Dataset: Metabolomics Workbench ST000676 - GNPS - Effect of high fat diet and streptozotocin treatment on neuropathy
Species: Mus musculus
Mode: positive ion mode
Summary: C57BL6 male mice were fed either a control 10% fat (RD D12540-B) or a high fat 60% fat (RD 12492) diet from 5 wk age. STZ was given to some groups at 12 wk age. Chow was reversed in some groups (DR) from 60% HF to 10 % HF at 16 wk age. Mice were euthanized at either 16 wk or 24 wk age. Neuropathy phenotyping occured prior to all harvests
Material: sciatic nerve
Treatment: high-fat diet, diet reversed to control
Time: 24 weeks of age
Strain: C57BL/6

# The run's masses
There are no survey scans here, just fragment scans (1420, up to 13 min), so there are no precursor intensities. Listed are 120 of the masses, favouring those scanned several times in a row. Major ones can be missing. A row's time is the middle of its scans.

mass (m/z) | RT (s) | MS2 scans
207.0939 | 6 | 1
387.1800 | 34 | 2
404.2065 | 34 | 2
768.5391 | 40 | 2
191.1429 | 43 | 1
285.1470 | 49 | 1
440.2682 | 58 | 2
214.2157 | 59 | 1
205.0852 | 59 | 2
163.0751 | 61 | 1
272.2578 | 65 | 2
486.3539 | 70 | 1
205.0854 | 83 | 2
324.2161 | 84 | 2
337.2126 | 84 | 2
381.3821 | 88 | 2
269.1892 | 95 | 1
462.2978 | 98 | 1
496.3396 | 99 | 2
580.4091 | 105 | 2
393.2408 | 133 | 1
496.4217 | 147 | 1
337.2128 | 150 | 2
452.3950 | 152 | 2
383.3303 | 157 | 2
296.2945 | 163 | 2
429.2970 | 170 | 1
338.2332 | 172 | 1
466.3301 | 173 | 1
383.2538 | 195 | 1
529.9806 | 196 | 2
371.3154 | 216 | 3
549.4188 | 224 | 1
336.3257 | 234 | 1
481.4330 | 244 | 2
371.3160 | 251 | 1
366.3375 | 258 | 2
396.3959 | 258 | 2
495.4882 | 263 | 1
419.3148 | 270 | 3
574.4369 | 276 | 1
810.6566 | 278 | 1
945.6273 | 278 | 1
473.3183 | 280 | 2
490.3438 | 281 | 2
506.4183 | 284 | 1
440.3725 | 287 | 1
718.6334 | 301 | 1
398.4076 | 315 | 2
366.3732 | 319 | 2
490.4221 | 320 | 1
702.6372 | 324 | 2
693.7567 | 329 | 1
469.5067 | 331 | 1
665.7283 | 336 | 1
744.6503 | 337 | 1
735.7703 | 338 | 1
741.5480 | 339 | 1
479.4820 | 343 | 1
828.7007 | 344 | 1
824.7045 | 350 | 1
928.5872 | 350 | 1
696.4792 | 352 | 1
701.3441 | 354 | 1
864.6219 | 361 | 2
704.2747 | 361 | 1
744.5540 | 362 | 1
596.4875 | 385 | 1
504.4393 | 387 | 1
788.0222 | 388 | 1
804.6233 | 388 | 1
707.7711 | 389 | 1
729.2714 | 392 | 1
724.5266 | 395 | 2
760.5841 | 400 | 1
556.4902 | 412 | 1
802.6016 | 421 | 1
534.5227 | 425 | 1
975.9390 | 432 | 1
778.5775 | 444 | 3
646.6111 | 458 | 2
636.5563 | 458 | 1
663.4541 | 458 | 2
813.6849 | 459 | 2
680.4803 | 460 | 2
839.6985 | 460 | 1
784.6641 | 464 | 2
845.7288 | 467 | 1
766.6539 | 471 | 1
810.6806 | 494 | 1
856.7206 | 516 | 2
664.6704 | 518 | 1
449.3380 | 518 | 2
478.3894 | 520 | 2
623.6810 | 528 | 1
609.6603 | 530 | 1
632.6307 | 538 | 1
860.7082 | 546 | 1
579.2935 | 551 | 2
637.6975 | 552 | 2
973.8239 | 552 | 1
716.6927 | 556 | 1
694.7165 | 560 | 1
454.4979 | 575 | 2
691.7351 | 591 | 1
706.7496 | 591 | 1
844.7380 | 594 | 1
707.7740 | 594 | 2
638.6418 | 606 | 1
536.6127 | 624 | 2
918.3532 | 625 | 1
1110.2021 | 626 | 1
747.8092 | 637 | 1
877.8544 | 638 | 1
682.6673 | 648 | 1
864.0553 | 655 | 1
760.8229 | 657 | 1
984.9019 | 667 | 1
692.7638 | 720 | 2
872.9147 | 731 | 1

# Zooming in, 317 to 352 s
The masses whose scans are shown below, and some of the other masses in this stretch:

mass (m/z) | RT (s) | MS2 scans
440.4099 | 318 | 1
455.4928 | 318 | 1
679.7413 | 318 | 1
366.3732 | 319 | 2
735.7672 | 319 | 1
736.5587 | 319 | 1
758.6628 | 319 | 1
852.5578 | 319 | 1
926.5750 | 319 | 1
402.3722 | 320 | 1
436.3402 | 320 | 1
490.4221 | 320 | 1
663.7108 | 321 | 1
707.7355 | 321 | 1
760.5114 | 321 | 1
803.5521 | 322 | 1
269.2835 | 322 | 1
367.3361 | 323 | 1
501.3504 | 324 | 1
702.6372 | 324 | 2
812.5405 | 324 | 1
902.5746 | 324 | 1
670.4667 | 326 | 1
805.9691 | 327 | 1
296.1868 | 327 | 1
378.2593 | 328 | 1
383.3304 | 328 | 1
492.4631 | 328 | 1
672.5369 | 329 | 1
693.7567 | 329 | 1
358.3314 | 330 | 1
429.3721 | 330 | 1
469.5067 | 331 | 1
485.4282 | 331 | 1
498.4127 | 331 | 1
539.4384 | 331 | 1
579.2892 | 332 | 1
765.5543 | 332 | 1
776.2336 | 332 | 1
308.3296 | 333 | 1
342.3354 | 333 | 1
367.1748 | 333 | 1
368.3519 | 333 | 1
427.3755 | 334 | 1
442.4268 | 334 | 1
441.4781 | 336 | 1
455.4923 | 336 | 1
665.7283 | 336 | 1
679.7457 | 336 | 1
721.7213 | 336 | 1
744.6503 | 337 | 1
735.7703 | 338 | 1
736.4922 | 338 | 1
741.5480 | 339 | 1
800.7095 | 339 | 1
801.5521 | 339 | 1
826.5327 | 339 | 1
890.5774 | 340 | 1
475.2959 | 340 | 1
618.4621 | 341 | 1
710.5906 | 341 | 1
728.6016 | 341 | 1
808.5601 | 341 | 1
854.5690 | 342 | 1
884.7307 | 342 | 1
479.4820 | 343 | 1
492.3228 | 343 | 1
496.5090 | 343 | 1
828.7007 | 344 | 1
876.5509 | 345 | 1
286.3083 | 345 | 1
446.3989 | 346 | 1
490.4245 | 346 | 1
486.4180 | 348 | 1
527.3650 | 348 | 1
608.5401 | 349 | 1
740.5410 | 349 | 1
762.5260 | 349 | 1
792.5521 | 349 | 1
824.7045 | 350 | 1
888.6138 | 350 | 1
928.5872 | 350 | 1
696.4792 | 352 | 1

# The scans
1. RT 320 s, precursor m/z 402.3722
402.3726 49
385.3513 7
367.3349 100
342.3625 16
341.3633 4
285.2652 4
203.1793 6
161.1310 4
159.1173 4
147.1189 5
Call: The ion is C27H48NO+.
Peak formulas, by exact mass: 402.3726 C27H48NO+ precursor | 367.3349 C27H43+ | 203.1793 C15H23+

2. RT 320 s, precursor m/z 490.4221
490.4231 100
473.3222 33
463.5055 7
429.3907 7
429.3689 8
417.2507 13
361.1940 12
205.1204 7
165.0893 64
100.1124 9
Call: Tentative composition C31H56NO3+. This scan alone may not settle the call.

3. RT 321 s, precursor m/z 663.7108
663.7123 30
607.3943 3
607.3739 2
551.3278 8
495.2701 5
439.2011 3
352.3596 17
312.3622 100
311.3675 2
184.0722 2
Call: Tentative composition C44H91N2O+.
Peak formulas, by exact mass: 663.7123 C44H91N2O+ precursor | 312.3622 C21H46N+

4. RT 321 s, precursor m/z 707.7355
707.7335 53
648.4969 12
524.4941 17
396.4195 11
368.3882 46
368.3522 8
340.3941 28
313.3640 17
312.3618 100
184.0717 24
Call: Ranked ion formulas (unconfirmed): C46H95N2O2+ 0.16.

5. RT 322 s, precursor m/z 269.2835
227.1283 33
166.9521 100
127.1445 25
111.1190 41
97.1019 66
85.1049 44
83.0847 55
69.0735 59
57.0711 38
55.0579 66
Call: Tentative composition C18H37O+. This scan alone may not settle the call.

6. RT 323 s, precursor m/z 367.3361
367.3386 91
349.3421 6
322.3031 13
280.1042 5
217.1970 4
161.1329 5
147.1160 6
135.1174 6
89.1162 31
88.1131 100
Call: By mass alone: 161.1329 C12H17+, 147.1160 C11H15+, 135.1174 C10H15+, 88.1131 C5H14N+.

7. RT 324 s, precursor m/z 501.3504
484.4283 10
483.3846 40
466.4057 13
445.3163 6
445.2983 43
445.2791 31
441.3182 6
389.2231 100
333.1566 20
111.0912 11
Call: The ion is C31H50O3P+. This scan alone may not settle the call.

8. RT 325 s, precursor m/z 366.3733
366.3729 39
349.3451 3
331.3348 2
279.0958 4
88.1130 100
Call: [M+H]+ of C24H47NO; a weak lead is N-pentylnonadec-9-enamide, CCCCCCCCCC=CCCCCCCCC(=O)NCCCCC or something close to it.
Ranked candidates for C24H47NO [M+H]+: N-pentylnonadec-9-enamide, CCCCCCCCCC=CCCCCCCCC(=O)NCCCCC (0.16) | something else (0.84)
Peak formulas, by exact mass: 366.3729 C24H48NO+ precursor | 88.1130 C5H14N+

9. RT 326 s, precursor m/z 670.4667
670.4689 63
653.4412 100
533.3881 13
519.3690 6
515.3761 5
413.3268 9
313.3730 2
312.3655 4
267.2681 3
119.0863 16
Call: C40H64NO7+; most likely C40H60O7 as [M+NH4]+. No structure assigned.
Peak formulas, by exact mass: 670.4689 C40H64NO7+ precursor | 653.4412 C40H61O7+ | 533.3881 C35H51NO3+• | 519.3690 C31H51O6+ | 515.3761 C32H51O5+ | 413.3268 C24H45O5+ | 119.0863 C9H11+

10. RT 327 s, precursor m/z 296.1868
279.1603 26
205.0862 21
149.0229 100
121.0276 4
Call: [M+NH4]+ of C16H22O4; a weak lead is Dibutyl phthalate, CCCCOC(=O)c1ccccc1C(=O)OCCCC or something close to it. This scan alone may not settle the call.
Peak formulas, by exact mass: 279.1603 C16H23O4+ | 149.0229 C8H5O3+

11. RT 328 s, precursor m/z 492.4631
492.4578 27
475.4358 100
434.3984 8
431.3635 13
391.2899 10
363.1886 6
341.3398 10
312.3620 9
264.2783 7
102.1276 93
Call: Tentative composition C28H62NO5+.
Peak formulas, by exact mass: 492.4578 C28H62NO5+ precursor | 475.4358 C28H59O5+ | 312.3620 C21H46N+

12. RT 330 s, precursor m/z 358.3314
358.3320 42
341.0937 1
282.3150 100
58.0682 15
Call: Tentative composition C21H44NO3+.
Peak formulas, by exact mass: 358.3320 C21H44NO3+ precursor | 282.3150 C19H40N+

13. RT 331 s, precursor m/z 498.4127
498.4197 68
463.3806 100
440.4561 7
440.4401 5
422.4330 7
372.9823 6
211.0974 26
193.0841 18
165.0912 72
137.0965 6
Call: By mass alone: 137.0965 C9H13O+. Ranked ion formulas (unconfirmed): C29H56NO5+ 0.47.

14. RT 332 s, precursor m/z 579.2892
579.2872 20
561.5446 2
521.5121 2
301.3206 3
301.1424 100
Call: Tentative composition C32H44NaO8+. This scan alone may not settle the call.

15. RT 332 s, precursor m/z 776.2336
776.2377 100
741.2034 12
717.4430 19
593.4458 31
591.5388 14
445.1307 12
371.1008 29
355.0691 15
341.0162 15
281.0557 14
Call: Likely siloxane background ion. This scan alone may not settle the call.

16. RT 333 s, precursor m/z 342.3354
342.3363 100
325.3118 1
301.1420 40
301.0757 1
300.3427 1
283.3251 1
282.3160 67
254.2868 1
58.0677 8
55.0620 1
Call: Tentative composition C21H44NO2+.
Peak formulas, by exact mass: 342.3363 C21H44NO2+ precursor | 282.3160 C19H40N+

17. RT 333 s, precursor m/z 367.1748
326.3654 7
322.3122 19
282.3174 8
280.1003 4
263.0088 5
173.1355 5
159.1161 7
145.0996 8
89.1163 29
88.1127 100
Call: By mass alone: 159.1161 C12H15+, 88.1127 C5H14N+.

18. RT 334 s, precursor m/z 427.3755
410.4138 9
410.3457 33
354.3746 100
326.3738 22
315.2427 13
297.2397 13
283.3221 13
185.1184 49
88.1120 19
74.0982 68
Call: C26H51O4+; most likely C26H50O4 as [M+H]+. No structure assigned.

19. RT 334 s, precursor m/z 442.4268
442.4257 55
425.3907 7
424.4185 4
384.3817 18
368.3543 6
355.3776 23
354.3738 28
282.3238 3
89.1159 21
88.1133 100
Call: Tentative composition C27H56NO3+. This scan alone may not settle the call.

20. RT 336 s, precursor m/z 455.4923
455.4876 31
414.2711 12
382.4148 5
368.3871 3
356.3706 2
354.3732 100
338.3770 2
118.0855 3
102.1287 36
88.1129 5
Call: Ranked ion formulas (unconfirmed): C29H63N2O+ 0.69. The first would be C29H62N2O as [M+H]+. If C29H63N2O+: assigned ions: 354.3732 C23H48NO+, 102.1287 C6H16N+, 88.1129 C5H14N+.

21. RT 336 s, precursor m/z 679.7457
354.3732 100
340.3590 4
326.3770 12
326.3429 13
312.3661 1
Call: Ranked ion formulas (unconfirmed): C45H95N2O+ 0.18.

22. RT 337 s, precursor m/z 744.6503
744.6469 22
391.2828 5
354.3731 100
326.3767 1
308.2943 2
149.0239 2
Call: Ranked ion formulas (unconfirmed): C47H86NO5+ 0.78. The first would be C47H82O5 as [M+NH4]+. If C47H86NO5+: assigned ions: 391.2828 C24H39O4+, 354.3731 C23H48NO+.

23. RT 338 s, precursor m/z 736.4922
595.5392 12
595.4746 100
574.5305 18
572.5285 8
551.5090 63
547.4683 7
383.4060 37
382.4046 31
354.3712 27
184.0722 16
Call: The ion is C41H71NO8P+. Class: Glycerophospholipids. This scan alone may not settle the call.
Peak formulas, by exact mass: 595.4746 C39H63O4+ | 574.5305 C38H70O3+• | 551.5090 C38H65NO+• | 382.4046 C25H52NO+ | 354.3712 C23H48NO+ | 184.0722 C5H15NO4P+

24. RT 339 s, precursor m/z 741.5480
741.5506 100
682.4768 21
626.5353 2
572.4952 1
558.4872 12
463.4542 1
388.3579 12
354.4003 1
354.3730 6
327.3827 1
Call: C39H79N2NaO7P+; most likely C39H79N2O7P as [M+Na]+. No structure assigned. Class: Sphingolipids.
Peak formulas, by exact mass: 741.5506 C39H79N2NaO7P+ precursor | 682.4768 C36H70NNaO7P+ | 388.3579 C26H46NO+ | 354.3730 C23H48NO+

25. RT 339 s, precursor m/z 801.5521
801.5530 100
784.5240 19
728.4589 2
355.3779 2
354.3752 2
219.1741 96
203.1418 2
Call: Tentatively Irganox 3114, CC(C)(C)c1cc(Cn2c(=O)n(Cc3cc(C(C)(C)C)c(O)c(C(C)(C)C)c3)c(=O)n(Cc3cc(C(C)(C)C)c(O)c(C(C)(C)C)c3)c2=O)cc(C(C)(C)C)c1O (C48H69N3O6, [M+NH4]+).
Ranked candidates for C48H69N3O6 [M+NH4]+: Irganox 3114, CC(C)(C)c1cc(Cn2c(=O)n(Cc3cc(C(C)(C)C)c(O)c(C(C)(C)C)c3)c(=O)n(Cc3cc(C(C)(C)C)c(O)c(C(C)(C)C)c3)c2=O)cc(C(C)(C)C)c1O (0.65) | something else (0.35)
Peak formulas, by exact mass: 801.5530 C48H73N4O6+ precursor | 784.5240 C48H70N3O6+ | 219.1741 C15H23O+

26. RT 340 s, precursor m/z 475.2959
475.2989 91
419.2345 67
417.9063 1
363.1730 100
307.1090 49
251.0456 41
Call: Tentatively bis(2,4-ditert-butylphenyl) hydrogen phosphate, CC(C)(C)c1ccc(OP(=O)(O)Oc2ccc(C(C)(C)C)cc2C(C)(C)C)c(C(C)(C)C)c1 (C28H43O4P, [M+H]+).
Ranked candidates for C28H43O4P [M+H]+: bis(2,4-ditert-butylphenyl) hydrogen phosphate, CC(C)(C)c1ccc(OP(=O)(O)Oc2ccc(C(C)(C)C)cc2C(C)(C)C)c(C(C)(C)C)c1 (0.59) | something else (0.41)
Peak formulas, by exact mass: 475.2989 C28H44O4P+ precursor | 419.2345 C24H36O4P+ | 363.1730 C20H28O4P+ | 307.1090 C16H20O4P+ | 251.0456 C12H12O4P+

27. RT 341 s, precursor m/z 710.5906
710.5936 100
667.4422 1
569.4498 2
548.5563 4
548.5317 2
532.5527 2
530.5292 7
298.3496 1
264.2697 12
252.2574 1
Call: C42H80NO7+; most likely C42H81NO8 as [M+H-H2O]+. No structure assigned.
Peak formulas, by exact mass: 710.5936 C42H80NO7+ precursor | 548.5317 C40H68+• | 530.5292 C36H68NO+ | 264.2697 C18H34N+

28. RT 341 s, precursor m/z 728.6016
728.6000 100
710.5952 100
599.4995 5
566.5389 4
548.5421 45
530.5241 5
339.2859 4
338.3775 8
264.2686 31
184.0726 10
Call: Elutes with scan 27, and together they fit one molecule, C42H81NO8, as [M+H-H2O]+ there and [M+H]+ here. [M+H]+ of HexCer 18:1;O2/18:0, C42H81NO8 (rule-based lipid annotation). Double-bond positions are not determined.
Peak formulas, by exact mass: 728.6000 C42H82NO8+ precursor | 710.5952 C42H80NO7+ | 599.4995 C39H67O4+ | 548.5421 C36H70NO2+ | 338.3775 C23H48N+ | 264.2686 C18H34N+

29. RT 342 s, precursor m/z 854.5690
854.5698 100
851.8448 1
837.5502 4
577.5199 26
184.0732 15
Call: Tentative composition C43H85NO13P+.
Peak formulas, by exact mass: 854.5698 C43H85NO13P+ precursor | 837.5502 C43H82O13P+ | 577.5199 C37H69O4+ | 184.0732 C5H15NO4P+

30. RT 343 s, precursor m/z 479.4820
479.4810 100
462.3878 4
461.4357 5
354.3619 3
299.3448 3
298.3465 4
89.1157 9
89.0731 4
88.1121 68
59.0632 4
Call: The ion is C32H63O2+. Another ion of the same compound would help confirm this.

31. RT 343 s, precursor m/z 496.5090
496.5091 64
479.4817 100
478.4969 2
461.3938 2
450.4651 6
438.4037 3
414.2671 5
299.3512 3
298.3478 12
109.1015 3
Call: [M+H]+ of C32H65NO2; a weak lead is NAE 30:0, CCCCCCCCCCCCCCCCCCCCCCCCCCCCCC(=O)NCCO or something close to it.
Ranked candidates for C32H65NO2 [M+H]+: NAE 30:0, CCCCCCCCCCCCCCCCCCCCCCCCCCCCCC(=O)NCCO (0.42) | CCCCCCCCCCCCCCCCCCCCNC(=O)CCCCCCCCCCCO (in silico) (0.04) | something else (0.54)
Peak formulas, by exact mass: 496.5091 C32H66NO2+ precursor | 479.4817 C32H63O2+ | 450.4651 C30H60NO+ | 298.3478 C20H44N+

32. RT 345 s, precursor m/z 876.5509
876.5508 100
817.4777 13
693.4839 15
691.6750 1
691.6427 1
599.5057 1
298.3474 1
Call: Probably PC 42:10, C50H80NO8P, as [M+Na]+. This scan alone may not settle the call.
Peak formulas, by exact mass: 876.5508 C50H80NNaO8P+ precursor | 817.4777 C47H71NaO8P+ | 298.3474 C20H44N+

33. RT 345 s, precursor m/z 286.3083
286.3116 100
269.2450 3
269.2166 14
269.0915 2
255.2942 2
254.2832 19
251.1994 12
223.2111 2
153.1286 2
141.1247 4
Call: Precursor loses CH4O to 254.2832.

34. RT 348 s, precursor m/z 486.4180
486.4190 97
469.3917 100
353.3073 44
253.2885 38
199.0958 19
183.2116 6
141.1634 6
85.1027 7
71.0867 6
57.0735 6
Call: Precursor loses NH3 to 469.3917. By mass alone: 141.1634 C10H21+.

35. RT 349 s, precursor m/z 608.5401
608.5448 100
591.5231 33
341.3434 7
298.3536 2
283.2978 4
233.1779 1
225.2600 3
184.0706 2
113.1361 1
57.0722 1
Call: C34H74NO7+; most likely C34H70O7 as [M+NH4]+. No structure assigned.
Ranked candidates for C34H70O7 [M+NH4]+: CCCCCCCCCCCCCCCCOCC(C)OCC(C)OCC(C)OCC(C)OCC(C)OCC(C)O (in silico) (0.21) | something else (0.79)
Peak formulas, by exact mass: 608.5448 C34H74NO7+ precursor | 591.5231 C34H71O7+ | 283.2978 C19H39O+

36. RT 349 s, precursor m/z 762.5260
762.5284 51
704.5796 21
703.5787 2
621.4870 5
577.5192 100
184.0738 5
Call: phosphatidylserine; PS 34:1; C40H76NO10P; [M+H]+. Only the total of carbons and double bonds is known.
Peak formulas, by exact mass: 762.5284 C40H77NO10P+ precursor | 621.4870 C34H70O7P+ | 577.5192 C37H69O4+

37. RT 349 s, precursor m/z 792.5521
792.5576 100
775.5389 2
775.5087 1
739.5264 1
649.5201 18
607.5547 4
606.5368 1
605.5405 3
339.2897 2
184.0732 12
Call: Level 4: C45H79NO8P+.
Peak formulas, by exact mass: 792.5576 C45H79NO8P+ precursor | 739.5264 C42H76O8P+ | 339.2897 C21H39O3+ | 184.0732 C5H15NO4P+

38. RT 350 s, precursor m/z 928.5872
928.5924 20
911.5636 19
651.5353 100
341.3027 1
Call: Tentatively the lipid PI 40:6 (C49H83O13P, [M+NH4]+).
Peak formulas, by exact mass: 928.5924 C49H87NO13P+ precursor | 911.5636 C49H84O13P+

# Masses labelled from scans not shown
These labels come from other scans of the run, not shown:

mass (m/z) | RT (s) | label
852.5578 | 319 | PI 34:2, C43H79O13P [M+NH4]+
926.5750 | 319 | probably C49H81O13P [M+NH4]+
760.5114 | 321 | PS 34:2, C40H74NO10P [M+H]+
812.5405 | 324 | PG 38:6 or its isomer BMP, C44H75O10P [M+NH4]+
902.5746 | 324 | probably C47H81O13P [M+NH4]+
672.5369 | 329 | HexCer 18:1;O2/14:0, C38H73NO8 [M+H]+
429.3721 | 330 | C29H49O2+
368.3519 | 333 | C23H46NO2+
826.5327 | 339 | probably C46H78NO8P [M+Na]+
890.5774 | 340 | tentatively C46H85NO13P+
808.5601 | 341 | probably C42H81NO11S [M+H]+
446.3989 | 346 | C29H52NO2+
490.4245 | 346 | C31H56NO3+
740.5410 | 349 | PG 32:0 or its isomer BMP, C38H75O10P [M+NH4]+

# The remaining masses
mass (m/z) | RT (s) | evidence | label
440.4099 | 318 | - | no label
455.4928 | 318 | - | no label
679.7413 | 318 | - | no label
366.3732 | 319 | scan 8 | tentatively N-pentylnonadec-9-enamide or an isomer, C24H47NO [M+H]+
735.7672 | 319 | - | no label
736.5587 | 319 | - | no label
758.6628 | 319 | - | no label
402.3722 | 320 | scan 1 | C27H48NO+
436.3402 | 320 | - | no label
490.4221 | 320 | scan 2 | tentatively C31H56NO3+
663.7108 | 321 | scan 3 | tentatively C44H91N2O+
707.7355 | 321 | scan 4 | no label
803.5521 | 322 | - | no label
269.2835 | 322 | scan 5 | tentatively C18H37O+
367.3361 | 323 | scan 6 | no label
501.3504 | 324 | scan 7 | probably C31H50O3P+
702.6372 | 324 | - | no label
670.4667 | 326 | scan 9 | probably C40H60O7 [M+NH4]+
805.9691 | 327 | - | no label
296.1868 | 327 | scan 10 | tentatively Dibutyl phthalate or an isomer, C16H22O4 [M+NH4]+, usually a lab contaminant
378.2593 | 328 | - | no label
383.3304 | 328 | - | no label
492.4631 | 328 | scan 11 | tentatively C28H62NO5+
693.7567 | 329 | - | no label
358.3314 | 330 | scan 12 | tentatively C21H44NO3+
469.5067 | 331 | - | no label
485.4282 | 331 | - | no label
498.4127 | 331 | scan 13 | no label
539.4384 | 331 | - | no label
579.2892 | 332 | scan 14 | tentatively C32H44NaO8+
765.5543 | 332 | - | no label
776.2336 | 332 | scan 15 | probably a siloxane background ion
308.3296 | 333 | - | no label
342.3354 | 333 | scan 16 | tentatively C21H44NO2+
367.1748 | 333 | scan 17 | no label
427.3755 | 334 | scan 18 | probably C26H50O4 [M+H]+
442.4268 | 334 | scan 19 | tentatively C27H56NO3+
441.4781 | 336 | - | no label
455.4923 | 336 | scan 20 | no label
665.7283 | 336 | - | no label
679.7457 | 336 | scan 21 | no label
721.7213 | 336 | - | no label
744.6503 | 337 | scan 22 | no label
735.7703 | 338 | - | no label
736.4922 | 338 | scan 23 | probably C41H71NO8P+
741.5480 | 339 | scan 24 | probably C39H79N2O7P [M+Na]+
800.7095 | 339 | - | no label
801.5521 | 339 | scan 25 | tentatively Irganox 3114, C48H69N3O6 [M+NH4]+, usually a lab contaminant
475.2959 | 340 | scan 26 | tentatively bis(2,4-ditert-butylphenyl) hydrogen phosphate, C28H43O4P [M+H]+, usually a lab contaminant
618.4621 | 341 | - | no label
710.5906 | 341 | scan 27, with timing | probably [M+H-H2O]+ of the molecule that gives 728.6016 (HexCer 18:1;O2/18:0)
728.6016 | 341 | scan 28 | HexCer 18:1;O2/18:0, C42H81NO8 [M+H]+
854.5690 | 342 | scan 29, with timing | tentatively C43H85NO13P+, though it may just be [M+H]+ of the molecule that gives 876.5509 (likely PC 42:10)
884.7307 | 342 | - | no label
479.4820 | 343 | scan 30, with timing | probably [M+H-NH3]+ of the molecule that gives 496.5090 (tentatively NAE 30:0 or an isomer)
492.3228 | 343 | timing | probably [M+NH4]+ of the molecule that gives 475.2959 (C28H43O4P), usually a lab contaminant
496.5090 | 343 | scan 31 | tentatively NAE 30:0 or an isomer, C32H65NO2 [M+H]+
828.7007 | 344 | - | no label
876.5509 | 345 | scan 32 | likely PC 42:10, C50H80NO8P [M+Na]+
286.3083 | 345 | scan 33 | no label
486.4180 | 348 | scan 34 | no label
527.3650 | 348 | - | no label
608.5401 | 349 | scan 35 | probably C34H70O7 [M+NH4]+
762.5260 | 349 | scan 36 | PS 34:1, C40H76NO10P [M+H]+
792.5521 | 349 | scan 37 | C45H79NO8P+
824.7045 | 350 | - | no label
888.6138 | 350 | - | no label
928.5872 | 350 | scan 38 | tentatively PI 40:6, C49H83O13P [M+NH4]+
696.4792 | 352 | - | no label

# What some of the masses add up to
- At 340 s, 2 masses probably come from one molecule, tentatively bis(2,4-ditert-butylphenyl) hydrogen phosphate (C28H43O4P), usually a lab contaminant: 475.2959 [M+H]+ and 492.3228 [M+NH4]+.
- At 341 s, 2 masses probably come from one molecule, HexCer 18:1;O2/18:0 (C42H81NO8): 728.6016 [M+H]+ and 710.5906 [M+H-H2O]+.
- At 343 s, 2 masses probably come from one molecule, tentatively NAE 30:0 or an isomer (C32H65NO2): 496.5090 [M+H]+ and 479.4820 [M+H-NH3]+.